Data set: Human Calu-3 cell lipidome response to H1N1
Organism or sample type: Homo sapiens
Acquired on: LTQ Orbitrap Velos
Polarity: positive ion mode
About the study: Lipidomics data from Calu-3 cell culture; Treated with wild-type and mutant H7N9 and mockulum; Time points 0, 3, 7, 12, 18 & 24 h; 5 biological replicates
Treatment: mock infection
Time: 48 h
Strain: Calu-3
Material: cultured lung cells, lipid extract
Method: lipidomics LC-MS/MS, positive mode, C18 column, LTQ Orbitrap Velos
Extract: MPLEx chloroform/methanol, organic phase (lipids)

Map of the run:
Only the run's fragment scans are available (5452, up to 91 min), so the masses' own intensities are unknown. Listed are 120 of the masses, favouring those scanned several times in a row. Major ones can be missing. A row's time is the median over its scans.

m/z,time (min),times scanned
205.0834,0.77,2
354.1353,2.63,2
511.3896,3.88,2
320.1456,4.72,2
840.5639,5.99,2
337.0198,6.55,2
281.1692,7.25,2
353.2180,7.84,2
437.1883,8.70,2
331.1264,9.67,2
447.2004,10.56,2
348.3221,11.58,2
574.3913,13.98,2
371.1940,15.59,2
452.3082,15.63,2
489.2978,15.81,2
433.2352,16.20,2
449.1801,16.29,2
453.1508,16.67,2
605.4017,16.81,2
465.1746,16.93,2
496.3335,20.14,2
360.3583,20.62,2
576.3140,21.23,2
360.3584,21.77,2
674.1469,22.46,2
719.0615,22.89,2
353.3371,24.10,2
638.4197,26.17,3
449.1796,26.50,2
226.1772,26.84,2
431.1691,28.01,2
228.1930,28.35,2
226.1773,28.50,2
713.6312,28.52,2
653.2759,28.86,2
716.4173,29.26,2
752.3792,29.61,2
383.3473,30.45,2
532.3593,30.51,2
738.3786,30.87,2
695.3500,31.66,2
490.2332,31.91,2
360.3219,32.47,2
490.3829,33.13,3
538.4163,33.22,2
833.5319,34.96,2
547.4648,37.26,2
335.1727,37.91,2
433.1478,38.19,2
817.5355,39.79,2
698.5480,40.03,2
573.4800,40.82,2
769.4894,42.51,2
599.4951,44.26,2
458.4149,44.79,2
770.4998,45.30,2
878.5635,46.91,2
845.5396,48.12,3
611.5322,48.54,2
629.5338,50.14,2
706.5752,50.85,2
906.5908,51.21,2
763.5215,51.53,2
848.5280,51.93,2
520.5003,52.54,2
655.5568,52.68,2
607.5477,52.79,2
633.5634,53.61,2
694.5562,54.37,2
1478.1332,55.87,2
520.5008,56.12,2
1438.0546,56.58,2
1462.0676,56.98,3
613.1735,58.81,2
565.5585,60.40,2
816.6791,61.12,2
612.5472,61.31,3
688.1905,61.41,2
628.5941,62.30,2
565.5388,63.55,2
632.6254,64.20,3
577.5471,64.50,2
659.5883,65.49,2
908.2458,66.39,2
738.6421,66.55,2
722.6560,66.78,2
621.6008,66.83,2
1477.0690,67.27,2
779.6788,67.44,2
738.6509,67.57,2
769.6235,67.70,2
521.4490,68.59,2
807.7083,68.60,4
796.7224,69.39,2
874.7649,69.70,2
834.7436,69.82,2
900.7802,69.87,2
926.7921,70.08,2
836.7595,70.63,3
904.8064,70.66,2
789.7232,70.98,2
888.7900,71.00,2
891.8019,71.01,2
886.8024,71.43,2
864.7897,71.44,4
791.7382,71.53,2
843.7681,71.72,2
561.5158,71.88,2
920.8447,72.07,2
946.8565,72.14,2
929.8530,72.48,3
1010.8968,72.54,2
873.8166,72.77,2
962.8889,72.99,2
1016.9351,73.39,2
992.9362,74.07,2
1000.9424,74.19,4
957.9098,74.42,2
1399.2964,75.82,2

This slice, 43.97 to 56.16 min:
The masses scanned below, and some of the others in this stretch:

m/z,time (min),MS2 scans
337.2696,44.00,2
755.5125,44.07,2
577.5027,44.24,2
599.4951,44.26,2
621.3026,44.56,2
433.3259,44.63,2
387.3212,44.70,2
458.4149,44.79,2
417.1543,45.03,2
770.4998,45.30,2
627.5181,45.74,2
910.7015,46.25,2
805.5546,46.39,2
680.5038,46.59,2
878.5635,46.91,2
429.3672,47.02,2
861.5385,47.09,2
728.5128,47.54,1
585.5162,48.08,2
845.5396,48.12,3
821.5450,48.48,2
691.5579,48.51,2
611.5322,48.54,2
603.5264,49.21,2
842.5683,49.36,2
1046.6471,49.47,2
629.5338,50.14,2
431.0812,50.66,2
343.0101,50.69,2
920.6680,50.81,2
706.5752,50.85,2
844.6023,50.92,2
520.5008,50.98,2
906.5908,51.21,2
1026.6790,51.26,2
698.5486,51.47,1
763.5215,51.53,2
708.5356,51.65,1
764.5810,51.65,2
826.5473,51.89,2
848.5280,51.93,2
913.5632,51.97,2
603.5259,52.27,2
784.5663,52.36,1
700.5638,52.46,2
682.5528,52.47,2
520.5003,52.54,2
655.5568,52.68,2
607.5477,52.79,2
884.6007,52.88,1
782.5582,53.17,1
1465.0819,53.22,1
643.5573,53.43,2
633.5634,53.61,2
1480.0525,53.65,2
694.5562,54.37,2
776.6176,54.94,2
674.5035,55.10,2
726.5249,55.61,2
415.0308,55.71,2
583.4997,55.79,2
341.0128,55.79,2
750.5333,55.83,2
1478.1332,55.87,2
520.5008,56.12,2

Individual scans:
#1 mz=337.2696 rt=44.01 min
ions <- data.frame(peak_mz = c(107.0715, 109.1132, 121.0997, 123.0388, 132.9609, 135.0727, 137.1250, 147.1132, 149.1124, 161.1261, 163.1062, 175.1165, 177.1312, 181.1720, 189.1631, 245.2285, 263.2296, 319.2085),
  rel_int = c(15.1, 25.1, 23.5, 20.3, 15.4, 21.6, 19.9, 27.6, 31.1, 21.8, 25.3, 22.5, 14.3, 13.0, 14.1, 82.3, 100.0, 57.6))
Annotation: Formula: undetermined. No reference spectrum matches.

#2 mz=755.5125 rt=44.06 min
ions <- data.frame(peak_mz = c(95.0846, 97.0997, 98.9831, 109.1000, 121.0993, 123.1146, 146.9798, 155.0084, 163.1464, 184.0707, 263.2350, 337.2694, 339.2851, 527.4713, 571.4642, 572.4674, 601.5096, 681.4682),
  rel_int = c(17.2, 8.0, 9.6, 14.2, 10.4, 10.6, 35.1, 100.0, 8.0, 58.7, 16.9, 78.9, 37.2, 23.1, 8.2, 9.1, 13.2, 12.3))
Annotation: Low-mass fragments fit 95.0846 C7H11+. Formula: undetermined. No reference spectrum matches.

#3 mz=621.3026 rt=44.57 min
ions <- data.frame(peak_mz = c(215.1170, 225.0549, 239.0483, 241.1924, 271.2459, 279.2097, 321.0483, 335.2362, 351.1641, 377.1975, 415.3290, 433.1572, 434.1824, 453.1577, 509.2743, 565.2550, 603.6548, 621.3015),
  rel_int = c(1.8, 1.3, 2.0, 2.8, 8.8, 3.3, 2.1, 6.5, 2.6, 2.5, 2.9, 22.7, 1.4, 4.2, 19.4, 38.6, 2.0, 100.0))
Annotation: Ranked ion formulas (unconfirmed): C32H49N2O6S2+ 0.10. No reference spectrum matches.

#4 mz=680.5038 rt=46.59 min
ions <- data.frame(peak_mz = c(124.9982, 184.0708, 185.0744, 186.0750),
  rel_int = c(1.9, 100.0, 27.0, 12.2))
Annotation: Likely inorganic or metal-containing ion. This scan alone may not settle the call. Confidence 0.66.

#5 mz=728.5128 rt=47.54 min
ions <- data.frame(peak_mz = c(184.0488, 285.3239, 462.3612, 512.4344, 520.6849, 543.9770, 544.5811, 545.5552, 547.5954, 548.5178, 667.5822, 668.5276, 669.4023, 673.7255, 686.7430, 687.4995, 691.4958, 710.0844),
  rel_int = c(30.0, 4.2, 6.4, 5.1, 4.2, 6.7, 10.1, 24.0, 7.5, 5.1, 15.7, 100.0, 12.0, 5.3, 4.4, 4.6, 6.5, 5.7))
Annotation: Ranked ion formulas (unconfirmed): C40H76NO6P2+ 0.16. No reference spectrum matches.

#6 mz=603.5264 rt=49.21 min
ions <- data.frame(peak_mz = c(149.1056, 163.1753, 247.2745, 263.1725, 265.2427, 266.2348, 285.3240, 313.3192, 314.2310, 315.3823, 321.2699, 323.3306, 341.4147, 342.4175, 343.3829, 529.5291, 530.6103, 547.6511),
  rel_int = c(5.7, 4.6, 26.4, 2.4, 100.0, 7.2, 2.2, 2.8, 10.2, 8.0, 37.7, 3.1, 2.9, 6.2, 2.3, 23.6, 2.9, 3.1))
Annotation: Tentative composition C39H69O4+. What was isolated is the M+2 isotope of that ion.

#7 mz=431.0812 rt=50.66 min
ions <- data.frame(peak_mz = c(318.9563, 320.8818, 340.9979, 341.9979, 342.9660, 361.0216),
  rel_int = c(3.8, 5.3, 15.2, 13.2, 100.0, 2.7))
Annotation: Likely inorganic or metal-containing ion. This scan alone may not settle the call. Confidence 0.78.

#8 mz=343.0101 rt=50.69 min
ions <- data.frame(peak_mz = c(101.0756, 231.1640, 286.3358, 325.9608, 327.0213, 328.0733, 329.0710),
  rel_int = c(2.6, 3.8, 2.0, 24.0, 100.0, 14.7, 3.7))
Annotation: Likely inorganic or metal-containing ion. This scan alone may not settle the call. Confidence 0.78.

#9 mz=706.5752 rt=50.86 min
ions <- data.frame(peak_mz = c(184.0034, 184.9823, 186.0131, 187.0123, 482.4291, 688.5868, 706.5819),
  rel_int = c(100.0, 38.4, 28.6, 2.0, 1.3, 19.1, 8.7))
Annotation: The ion is C39H81NO7P+. This scan alone may not settle the call.

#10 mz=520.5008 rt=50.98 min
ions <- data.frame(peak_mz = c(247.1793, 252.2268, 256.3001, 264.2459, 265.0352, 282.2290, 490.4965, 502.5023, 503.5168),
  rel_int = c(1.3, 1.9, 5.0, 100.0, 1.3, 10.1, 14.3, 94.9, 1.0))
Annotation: Tentatively the lipid Cer 34:2;O2 (C34H65NO3, [M+H-H2O]+). What was isolated is the M+2 isotope of that ion. Confidence 0.54.

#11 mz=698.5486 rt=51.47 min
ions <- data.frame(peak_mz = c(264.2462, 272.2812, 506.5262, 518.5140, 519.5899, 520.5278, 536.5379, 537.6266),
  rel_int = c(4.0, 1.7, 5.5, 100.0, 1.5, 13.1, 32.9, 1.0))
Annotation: Likely inorganic or metal-containing ion. Confidence 0.65.

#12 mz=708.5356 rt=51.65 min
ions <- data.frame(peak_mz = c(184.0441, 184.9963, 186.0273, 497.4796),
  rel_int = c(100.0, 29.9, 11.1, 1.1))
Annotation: Tentative composition C38H77NO8P+. What was isolated is the M+2 isotope of that ion. Confidence 0.59.

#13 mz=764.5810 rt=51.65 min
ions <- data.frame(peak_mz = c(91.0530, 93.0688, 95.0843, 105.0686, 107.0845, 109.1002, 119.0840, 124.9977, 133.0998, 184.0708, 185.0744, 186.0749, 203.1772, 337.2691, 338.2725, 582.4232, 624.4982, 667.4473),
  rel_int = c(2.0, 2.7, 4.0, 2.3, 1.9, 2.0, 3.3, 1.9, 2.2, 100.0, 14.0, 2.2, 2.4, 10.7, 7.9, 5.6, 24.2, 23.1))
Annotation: Tentative composition C41H83NO9P+. This scan alone may not settle the call.

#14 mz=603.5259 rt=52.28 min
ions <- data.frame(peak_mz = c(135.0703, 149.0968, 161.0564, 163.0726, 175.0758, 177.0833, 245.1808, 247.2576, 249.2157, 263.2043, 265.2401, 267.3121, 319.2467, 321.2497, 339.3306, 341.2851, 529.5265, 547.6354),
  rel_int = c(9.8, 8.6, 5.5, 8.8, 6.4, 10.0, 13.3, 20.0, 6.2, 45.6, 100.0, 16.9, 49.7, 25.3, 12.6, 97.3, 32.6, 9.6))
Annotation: Mass differences fit C2H2O3 to 529.5265. Low-mass fragments fit 149.0968 C10H13O+. Formula: undetermined. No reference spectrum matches.

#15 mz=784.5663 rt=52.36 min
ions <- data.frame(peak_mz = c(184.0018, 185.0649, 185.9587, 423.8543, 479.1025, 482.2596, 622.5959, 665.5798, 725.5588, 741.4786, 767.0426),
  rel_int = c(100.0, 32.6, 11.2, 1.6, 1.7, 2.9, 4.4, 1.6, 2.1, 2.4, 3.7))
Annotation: Tentative composition C44H81NO8P+. What was isolated is the M+2 isotope of that ion.

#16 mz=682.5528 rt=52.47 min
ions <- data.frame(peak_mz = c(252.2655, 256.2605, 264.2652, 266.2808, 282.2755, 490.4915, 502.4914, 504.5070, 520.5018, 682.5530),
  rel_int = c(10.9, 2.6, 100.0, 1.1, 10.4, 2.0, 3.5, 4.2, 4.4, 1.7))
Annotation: Likely inorganic or metal-containing ion. This scan alone may not settle the call. Confidence 0.78.

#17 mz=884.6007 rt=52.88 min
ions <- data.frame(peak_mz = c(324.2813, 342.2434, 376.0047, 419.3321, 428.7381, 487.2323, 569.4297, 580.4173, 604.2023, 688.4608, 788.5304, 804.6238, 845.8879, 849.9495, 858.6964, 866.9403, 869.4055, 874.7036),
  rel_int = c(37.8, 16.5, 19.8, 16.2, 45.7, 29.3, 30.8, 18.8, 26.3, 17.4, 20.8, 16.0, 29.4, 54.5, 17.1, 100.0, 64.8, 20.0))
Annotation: Tentative composition C46H88NNaO11P+. This ion alone may not settle the call.

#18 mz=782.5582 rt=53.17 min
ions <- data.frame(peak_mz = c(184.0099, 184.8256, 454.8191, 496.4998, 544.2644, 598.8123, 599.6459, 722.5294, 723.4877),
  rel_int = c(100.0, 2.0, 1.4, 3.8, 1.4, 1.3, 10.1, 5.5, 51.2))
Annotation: Tentative composition C42H80NNaO8P+. What was isolated is the M+2 isotope of that ion.

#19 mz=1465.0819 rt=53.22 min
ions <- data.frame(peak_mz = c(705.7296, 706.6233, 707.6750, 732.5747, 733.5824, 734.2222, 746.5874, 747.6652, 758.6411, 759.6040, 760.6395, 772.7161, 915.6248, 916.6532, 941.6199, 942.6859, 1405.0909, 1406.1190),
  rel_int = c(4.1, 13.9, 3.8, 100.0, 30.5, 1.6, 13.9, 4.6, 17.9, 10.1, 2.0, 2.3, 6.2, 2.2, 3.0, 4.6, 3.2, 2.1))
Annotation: Tentative composition C82H152N3O14P2+. This ion alone may not settle the call. Some main peaks are unassigned, so the spectrum may be mixed.

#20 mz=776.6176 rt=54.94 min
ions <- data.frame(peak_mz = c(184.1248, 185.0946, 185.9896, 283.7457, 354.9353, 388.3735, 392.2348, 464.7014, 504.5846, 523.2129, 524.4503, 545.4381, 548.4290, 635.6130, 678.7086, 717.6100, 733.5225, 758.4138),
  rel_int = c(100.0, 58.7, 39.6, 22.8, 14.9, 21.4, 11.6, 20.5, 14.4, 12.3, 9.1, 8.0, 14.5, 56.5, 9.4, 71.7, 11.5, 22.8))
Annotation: The ion is C43H87NO8P+. This scan alone may not settle the call.

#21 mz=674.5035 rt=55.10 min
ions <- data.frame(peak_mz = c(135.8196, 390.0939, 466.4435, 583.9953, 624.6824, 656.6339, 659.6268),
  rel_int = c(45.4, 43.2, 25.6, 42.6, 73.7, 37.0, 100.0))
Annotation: Likely inorganic or metal-containing ion. Confidence 0.65.

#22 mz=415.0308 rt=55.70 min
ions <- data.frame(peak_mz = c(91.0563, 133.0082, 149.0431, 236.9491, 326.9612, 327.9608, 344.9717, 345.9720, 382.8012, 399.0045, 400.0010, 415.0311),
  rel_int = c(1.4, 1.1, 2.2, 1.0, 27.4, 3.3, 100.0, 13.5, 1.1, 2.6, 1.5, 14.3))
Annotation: Likely inorganic or metal-containing ion. Confidence 0.80.

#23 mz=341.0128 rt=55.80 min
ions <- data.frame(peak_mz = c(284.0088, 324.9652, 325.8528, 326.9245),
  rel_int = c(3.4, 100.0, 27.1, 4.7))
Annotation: Likely inorganic or metal-containing ion. Confidence 0.65.

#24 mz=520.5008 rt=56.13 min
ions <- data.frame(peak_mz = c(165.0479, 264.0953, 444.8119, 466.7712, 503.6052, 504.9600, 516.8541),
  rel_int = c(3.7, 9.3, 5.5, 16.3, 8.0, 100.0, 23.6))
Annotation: Likely inorganic or metal-containing ion. Confidence 0.65.

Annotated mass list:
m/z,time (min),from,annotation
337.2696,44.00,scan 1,unknown
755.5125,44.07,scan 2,unknown
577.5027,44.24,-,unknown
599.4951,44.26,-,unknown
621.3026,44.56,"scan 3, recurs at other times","unknown (perhaps background, or a peak's tail)"
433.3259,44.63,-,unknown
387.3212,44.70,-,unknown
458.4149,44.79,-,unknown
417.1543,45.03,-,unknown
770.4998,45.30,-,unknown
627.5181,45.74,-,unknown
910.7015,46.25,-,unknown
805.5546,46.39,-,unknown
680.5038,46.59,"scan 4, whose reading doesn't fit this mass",unknown
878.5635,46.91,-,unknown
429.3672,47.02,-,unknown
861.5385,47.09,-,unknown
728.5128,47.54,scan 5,unknown
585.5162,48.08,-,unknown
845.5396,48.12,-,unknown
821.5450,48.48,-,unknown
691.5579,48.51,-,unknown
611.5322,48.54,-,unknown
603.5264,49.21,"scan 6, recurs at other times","perhaps an isotope peak of C39H69O4+ (perhaps background, or a peak's tail)"
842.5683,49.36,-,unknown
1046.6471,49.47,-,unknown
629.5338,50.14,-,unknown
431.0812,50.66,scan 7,probably an inorganic or metal-containing ion
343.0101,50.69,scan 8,probably an inorganic or metal-containing ion
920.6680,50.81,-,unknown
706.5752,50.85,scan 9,probably C39H81NO7P+
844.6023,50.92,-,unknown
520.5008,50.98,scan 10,perhaps an isotope peak of C34H64NO2+
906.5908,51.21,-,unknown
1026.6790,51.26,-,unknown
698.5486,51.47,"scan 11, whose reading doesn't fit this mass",unknown
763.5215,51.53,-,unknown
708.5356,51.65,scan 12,perhaps an isotope peak of C38H77NO8P+
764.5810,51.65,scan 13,tentatively C41H83NO9P+
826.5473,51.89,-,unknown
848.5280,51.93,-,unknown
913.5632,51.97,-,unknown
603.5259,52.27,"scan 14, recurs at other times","unknown (perhaps background, or a peak's tail)"
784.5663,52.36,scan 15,perhaps an isotope peak of C44H81NO8P+
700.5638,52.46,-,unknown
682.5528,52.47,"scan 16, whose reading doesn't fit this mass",unknown
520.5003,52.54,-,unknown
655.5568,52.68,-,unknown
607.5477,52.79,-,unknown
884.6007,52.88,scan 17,tentatively C46H88NNaO11P+
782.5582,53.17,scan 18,perhaps an isotope peak of C42H80NNaO8P+
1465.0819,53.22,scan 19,tentatively C82H152N3O14P2+ (the spectrum may be mixed)
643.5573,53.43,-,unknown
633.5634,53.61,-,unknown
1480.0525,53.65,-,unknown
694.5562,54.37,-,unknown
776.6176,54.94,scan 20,probably C43H87NO8P+
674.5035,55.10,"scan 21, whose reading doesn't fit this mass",unknown
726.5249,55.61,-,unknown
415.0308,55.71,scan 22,probably an inorganic or metal-containing ion
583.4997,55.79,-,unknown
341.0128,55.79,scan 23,probably an inorganic or metal-containing ion
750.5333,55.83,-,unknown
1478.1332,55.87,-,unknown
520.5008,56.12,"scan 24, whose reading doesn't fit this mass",unknown